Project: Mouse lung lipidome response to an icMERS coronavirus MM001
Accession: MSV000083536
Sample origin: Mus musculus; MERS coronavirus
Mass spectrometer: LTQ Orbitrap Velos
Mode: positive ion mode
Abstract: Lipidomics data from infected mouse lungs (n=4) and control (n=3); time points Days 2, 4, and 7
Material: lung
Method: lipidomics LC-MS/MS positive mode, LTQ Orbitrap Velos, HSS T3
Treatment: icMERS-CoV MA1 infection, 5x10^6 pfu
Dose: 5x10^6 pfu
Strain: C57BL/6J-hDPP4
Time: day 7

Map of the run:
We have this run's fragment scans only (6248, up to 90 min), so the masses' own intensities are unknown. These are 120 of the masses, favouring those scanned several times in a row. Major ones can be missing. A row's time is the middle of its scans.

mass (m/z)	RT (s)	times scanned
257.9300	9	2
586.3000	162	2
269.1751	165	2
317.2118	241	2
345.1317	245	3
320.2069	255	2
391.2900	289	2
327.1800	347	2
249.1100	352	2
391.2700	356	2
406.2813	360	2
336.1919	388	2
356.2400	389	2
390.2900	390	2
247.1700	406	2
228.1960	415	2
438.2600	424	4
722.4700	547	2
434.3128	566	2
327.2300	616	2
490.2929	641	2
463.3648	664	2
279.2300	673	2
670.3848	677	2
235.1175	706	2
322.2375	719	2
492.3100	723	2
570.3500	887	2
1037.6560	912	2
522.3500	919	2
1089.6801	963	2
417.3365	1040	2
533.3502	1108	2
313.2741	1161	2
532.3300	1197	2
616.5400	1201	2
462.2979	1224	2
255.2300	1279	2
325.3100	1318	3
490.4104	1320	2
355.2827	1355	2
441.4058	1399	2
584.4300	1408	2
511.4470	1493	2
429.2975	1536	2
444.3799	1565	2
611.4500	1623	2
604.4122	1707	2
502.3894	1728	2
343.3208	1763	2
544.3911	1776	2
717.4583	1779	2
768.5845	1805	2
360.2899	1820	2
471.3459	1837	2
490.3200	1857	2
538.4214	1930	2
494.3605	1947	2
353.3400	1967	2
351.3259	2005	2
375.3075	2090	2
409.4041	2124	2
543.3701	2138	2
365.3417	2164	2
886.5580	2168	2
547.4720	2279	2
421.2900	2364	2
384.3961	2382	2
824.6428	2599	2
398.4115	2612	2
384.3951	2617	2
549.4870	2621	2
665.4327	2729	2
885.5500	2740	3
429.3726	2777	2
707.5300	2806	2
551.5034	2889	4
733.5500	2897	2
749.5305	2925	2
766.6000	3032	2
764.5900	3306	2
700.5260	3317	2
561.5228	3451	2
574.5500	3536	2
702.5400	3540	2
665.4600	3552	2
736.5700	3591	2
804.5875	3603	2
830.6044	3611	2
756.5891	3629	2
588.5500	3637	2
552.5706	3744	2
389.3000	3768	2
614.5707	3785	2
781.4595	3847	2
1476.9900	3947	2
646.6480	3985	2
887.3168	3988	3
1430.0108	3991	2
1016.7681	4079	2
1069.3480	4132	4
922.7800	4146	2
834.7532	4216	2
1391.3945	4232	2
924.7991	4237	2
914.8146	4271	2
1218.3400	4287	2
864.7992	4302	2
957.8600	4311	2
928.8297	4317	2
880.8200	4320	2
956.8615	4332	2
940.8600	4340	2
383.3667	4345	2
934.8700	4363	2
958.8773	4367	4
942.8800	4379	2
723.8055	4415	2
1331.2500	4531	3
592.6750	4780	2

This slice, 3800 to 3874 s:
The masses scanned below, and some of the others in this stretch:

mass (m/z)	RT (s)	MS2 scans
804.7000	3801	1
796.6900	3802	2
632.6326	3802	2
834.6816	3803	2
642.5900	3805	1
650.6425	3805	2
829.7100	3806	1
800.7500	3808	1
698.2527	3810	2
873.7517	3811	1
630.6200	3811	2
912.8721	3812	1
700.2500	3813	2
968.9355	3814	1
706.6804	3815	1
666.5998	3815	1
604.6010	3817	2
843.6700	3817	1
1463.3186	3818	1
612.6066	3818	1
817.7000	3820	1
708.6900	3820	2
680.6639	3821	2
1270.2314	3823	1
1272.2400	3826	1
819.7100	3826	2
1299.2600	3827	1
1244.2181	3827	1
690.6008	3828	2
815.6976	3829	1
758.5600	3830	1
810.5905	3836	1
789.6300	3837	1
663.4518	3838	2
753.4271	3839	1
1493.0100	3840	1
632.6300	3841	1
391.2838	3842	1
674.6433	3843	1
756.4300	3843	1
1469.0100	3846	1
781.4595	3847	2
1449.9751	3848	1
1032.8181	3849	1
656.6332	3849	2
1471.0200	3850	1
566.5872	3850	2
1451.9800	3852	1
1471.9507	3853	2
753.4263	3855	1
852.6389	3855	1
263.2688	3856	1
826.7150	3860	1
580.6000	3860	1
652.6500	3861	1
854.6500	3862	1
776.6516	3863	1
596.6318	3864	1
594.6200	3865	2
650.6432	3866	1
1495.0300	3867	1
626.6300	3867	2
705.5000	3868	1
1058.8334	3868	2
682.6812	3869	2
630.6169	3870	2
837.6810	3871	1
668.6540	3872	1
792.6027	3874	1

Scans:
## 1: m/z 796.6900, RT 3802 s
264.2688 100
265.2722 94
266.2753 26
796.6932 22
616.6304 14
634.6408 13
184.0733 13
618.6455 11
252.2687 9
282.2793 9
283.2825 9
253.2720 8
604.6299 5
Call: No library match. No formula scored well. Losses from the precursor: C6H10O5 to 634.6408, C6H12O6 to 616.6304.

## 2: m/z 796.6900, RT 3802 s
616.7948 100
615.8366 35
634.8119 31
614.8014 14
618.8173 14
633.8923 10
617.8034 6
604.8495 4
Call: Tentative composition C48H92NO7+. What was isolated is the M+2 isotope of that ion.

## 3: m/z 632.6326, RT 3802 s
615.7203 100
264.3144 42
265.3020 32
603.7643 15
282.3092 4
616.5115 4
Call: Tentative composition C42H82NO2+. Much of the strong signal is not assigned to this ion.

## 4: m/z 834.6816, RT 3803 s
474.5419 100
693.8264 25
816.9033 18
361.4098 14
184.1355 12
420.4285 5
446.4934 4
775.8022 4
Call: Tentative composition C50H92NO8+. This scan alone may not settle the call.

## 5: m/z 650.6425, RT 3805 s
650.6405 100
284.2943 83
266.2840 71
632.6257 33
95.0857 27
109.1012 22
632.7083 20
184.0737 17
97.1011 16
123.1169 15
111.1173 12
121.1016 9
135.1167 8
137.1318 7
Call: C42H84NO3+; most likely C42H83NO3 as [M+H]+. No structure assigned. Confidence 0.73.
Peak formulas, by exact mass:
m/z 95.0857 C7H11+
m/z 97.1011 C7H13+
m/z 109.1012 C8H13+
m/z 111.1173 C8H15+
m/z 121.1016 C9H13+
m/z 123.1169 C9H15+
m/z 135.1167 C10H15+
m/z 137.1318 C10H17+
m/z 266.2840 C18H36N+
m/z 284.2943 C18H38NO+
m/z 650.6405 C42H84NO3+ (precursor)

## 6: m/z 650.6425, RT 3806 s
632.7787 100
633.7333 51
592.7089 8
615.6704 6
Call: Ion formula C42H84NO3+; adduct and structure open. This scan alone may not settle the call.

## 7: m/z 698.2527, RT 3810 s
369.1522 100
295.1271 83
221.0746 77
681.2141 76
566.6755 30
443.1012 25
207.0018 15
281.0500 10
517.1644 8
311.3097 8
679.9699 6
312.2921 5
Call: Reads as siloxane background ion. This scan alone may not settle the call. Confidence 0.93.

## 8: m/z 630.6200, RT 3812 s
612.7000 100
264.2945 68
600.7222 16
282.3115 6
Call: Ion formula C42H80NO2+; adduct and structure open. This scan alone may not settle the call. Much of the strong signal is not assigned to this ion.

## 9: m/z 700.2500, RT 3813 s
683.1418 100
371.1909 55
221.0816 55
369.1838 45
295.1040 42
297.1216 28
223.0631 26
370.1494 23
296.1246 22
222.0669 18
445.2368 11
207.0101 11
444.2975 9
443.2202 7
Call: Reads as siloxane background ion. This scan alone may not settle the call. Confidence 0.93.

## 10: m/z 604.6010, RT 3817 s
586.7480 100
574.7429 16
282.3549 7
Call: Ion formula C40H78NO2+; adduct and structure open. This scan alone may not settle the call. Much of the strong signal is not assigned to this ion.

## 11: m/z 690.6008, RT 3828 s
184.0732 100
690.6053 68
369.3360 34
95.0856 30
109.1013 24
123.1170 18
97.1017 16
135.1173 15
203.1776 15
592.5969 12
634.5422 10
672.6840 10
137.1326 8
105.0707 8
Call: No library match. No formula scored well. Losses from the precursor: C4H8 to 634.5422. By mass alone: 137.1326 C10H17+, 135.1173 C10H15+, 123.1170 C9H15+, 109.1013 C8H13+, 105.0707 C8H9+, 97.1017 C7H13+, 95.0856 C7H11+.

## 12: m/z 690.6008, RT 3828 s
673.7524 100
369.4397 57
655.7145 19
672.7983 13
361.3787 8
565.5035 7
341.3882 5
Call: Tentative composition C43H80NO5+. This scan alone may not settle the call. Much of the strong signal is not assigned to this ion.

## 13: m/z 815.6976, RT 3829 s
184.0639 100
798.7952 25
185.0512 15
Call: Tentative composition C47H96N2O6P+.

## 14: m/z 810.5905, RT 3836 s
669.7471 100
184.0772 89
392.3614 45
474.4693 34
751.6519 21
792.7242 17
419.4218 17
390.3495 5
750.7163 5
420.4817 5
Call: Tentative composition C44H86NNaO8P+. This ion alone may not settle the call. Confidence 0.56.
Peak formulas, by exact mass:
m/z 184.0772 C12H10NO+
m/z 474.4693 C32H60NO+

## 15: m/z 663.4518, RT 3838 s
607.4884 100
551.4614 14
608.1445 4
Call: Ion formula C42H64O4P+; adduct and structure open. This scan alone may not settle the call. Much of the strong signal is not assigned to this ion.

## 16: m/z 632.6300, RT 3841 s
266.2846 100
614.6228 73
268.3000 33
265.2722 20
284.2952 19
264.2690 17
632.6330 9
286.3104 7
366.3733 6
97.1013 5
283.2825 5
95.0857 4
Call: Ion formula C42H82NO2+; adduct and structure open. Confidence 1.00.
Peak formulas, by exact mass:
m/z 95.0857 C7H11+
m/z 97.1013 C7H13+
m/z 264.2690 C18H34N+
m/z 266.2846 C18H36N+
m/z 268.3000 C18H38N+
m/z 284.2952 C18H38NO+
m/z 286.3104 C18H40NO+
m/z 366.3733 C24H48NO+
m/z 614.6228 C42H80NO+
m/z 632.6330 C42H82NO2+ (precursor)

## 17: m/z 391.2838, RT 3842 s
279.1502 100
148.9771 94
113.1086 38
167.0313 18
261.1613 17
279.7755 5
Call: Tentative composition C24H39O4+. This scan alone may not settle the call. Much of the strong signal is not assigned to this ion.

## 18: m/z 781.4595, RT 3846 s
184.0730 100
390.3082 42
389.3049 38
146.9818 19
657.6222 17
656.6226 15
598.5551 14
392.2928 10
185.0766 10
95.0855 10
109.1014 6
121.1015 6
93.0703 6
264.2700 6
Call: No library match. No formula scored well. By mass alone: 121.1015 C9H13+, 109.1014 C8H13+, 95.0855 C7H11+, 93.0703 C7H9+.

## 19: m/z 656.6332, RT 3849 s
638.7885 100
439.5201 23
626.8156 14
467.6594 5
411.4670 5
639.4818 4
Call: Tentative composition C44H82NO2+. This scan alone may not settle the call. Much of the strong signal is not assigned to this ion.

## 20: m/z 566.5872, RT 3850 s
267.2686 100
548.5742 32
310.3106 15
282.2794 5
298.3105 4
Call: C37H76NO2+; most likely C37H75NO2 as [M+H]+. No structure assigned. This scan alone may not settle the call. Confidence 0.81.
Peak formulas, by exact mass:
m/z 267.2686 C18H35O+
m/z 282.2794 C18H36NO+
m/z 298.3105 C19H40NO+
m/z 310.3106 C20H40NO+
m/z 548.5742 C37H74NO+

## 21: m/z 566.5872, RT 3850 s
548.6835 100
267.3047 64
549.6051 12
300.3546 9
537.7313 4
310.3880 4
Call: Ion formula C37H76NO2+; adduct and structure open. This scan alone may not settle the call.

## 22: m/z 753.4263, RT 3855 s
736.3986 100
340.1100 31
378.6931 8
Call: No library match. Ranked ion formulas (unconfirmed): C37H61N4O12+ 0.17; C49H57N2O5+ 0.12. Losses from the precursor: NH3 to 736.3986.

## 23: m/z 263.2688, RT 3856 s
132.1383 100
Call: Tentative composition C14H35N2O2+. Confidence 0.74.
Peak formulas, by exact mass:
m/z 132.1383 C7H18NO+

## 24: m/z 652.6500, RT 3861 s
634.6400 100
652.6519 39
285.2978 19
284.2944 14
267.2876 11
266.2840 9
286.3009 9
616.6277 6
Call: Ion formula C42H84NO3+; adduct and structure open. What was isolated is the M+2 isotope of that ion.

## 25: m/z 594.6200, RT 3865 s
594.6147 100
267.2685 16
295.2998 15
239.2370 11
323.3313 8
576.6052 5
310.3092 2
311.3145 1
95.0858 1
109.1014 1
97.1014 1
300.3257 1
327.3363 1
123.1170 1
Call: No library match. Ranked ion formulas (unconfirmed): C39H80NO2+ 0.65. Top candidate: [M+H]+ of C39H79NO2. Under C39H80NO2+: fragment formulas: 576.6052 C39H78NO+, 323.3313 C22H43O+, 310.3092 C20H40NO+, 300.3257 C19H42NO+, 295.2998 C20H39O+, 267.2685 C18H35O+, 239.2370 C16H31O+, 123.1170 C9H15+, 109.1014 C8H13+, 97.1014 C7H13+, 95.0858 C7H11+.

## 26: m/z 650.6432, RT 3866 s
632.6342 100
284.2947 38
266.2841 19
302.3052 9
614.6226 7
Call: A weak lead: Cer 42:1;O2, C42H83NO3, [M+H]+. Confidence 0.67.
Peak formulas, by exact mass:
m/z 266.2841 C18H36N+
m/z 284.2947 C18H38NO+
m/z 302.3052 C18H40NO2+
m/z 614.6226 C42H80NO+
m/z 632.6342 C42H82NO2+

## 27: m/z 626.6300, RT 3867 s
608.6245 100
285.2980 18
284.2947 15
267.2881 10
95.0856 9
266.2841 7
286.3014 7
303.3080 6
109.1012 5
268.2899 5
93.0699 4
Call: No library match. No formula scored well. By mass alone: 109.1012 C8H13+, 95.0856 C7H11+.

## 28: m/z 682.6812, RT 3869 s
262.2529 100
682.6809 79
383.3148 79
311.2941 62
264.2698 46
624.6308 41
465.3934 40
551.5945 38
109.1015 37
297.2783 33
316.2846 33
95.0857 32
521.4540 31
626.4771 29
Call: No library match. No formula scored well. By mass alone: 109.1015 C8H13+, 95.0857 C7H11+.

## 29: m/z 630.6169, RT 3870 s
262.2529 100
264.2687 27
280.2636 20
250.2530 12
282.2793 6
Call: A weak lead: Cer 42:2;O2, C42H81NO3, [M+H-H2O]+. Confidence 0.65.
Peak formulas, by exact mass:
m/z 250.2530 C17H32N+
m/z 262.2529 C18H32N+
m/z 264.2687 C18H34N+
m/z 280.2636 C18H34NO+
m/z 282.2793 C18H36NO+

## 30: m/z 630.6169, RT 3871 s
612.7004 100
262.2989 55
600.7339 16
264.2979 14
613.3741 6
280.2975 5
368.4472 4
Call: Ion formula C42H80NO2+; adduct and structure open. This scan alone may not settle the call. Much of the strong signal is not assigned to this ion.

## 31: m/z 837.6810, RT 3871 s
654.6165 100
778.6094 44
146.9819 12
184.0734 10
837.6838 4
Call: Likely the lipid SM 42:1;O2 (C47H95N2O6P, [M+Na]+). Confidence 0.82.
Peak formulas, by exact mass:
m/z 146.9819 C2H5NaO4P+
m/z 778.6094 C44H86NNaO6P+
m/z 837.6838 C47H95N2NaO6P+ (precursor)

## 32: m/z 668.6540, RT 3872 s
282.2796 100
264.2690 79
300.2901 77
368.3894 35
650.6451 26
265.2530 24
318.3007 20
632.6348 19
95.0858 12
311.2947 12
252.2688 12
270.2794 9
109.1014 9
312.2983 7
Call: A weak lead: Cer 42:0;O3, C42H85NO4, [M+H]+. Confidence 0.70.
Peak formulas, by exact mass:
m/z 95.0858 C7H11+
m/z 109.1014 C8H13+
m/z 252.2688 C17H34N+
m/z 264.2690 C18H34N+
m/z 265.2530 C18H33O+
m/z 270.2794 C17H36NO+
m/z 282.2796 C18H36NO+
m/z 300.2901 C18H38NO2+
m/z 311.2947 C20H39O2+
m/z 318.3007 C18H40NO3+
m/z 368.3894 C24H50NO+
m/z 632.6348 C42H82NO2+
m/z 650.6451 C42H84NO3+

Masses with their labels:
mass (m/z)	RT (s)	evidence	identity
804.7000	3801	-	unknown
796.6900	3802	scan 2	perhaps an isotope peak of C48H92NO7+
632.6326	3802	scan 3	tentatively C42H82NO2+ (the spectrum may be mixed)
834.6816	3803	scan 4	tentatively C50H92NO8+
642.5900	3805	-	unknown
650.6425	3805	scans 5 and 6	probably C42H83NO3 [M+H]+
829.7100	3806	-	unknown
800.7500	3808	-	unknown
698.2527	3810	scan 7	probably a siloxane background ion
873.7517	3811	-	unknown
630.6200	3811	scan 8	probably C42H80NO2+ (the spectrum may be mixed)
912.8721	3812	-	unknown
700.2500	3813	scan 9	probably a siloxane background ion
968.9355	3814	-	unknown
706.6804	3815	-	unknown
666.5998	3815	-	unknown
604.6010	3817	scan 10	probably C40H78NO2+ (the spectrum may be mixed)
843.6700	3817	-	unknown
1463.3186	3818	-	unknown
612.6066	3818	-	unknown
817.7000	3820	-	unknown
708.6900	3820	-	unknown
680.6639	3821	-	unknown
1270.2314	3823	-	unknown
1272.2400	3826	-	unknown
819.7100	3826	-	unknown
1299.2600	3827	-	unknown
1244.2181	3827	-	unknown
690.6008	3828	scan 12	tentatively C43H80NO5+ (the spectrum may be mixed)
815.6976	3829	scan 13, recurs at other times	tentatively C47H96N2O6P+ (perhaps background, or a peak's tail)
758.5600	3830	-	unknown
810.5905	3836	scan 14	tentatively C44H86NNaO8P+
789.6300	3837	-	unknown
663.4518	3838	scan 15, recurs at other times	probably C42H64O4P+ (the spectrum may be mixed) (perhaps background, or a peak's tail)
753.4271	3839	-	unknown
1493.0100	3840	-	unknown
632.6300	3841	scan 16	C42H82NO2+
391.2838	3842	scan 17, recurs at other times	tentatively C24H39O4+ (the spectrum may be mixed) (perhaps background, or a peak's tail)
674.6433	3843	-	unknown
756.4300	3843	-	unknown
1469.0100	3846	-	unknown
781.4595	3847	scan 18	unknown
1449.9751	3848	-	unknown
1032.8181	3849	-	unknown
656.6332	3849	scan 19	tentatively C44H82NO2+ (the spectrum may be mixed)
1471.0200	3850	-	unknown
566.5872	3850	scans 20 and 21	probably C37H75NO2 [M+H]+
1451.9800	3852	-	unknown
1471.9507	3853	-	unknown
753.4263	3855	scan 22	unknown
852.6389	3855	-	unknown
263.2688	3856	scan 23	tentatively C14H35N2O2+
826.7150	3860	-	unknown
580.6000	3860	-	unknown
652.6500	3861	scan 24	perhaps an isotope peak of C42H84NO3+
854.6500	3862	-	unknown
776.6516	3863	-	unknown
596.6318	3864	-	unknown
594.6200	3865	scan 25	unknown
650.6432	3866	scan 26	tentatively Cer 42:1;O2, C42H83NO3 [M+H]+
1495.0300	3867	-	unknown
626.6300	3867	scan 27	unknown
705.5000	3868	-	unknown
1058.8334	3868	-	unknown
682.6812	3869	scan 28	unknown
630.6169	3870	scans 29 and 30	tentatively Cer 42:2;O2, C42H81NO3 [M+H-H2O]+
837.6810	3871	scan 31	likely SM 42:1;O2, C47H95N2O6P [M+Na]+
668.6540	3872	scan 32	tentatively Cer 42:0;O3, C42H85NO4 [M+H]+
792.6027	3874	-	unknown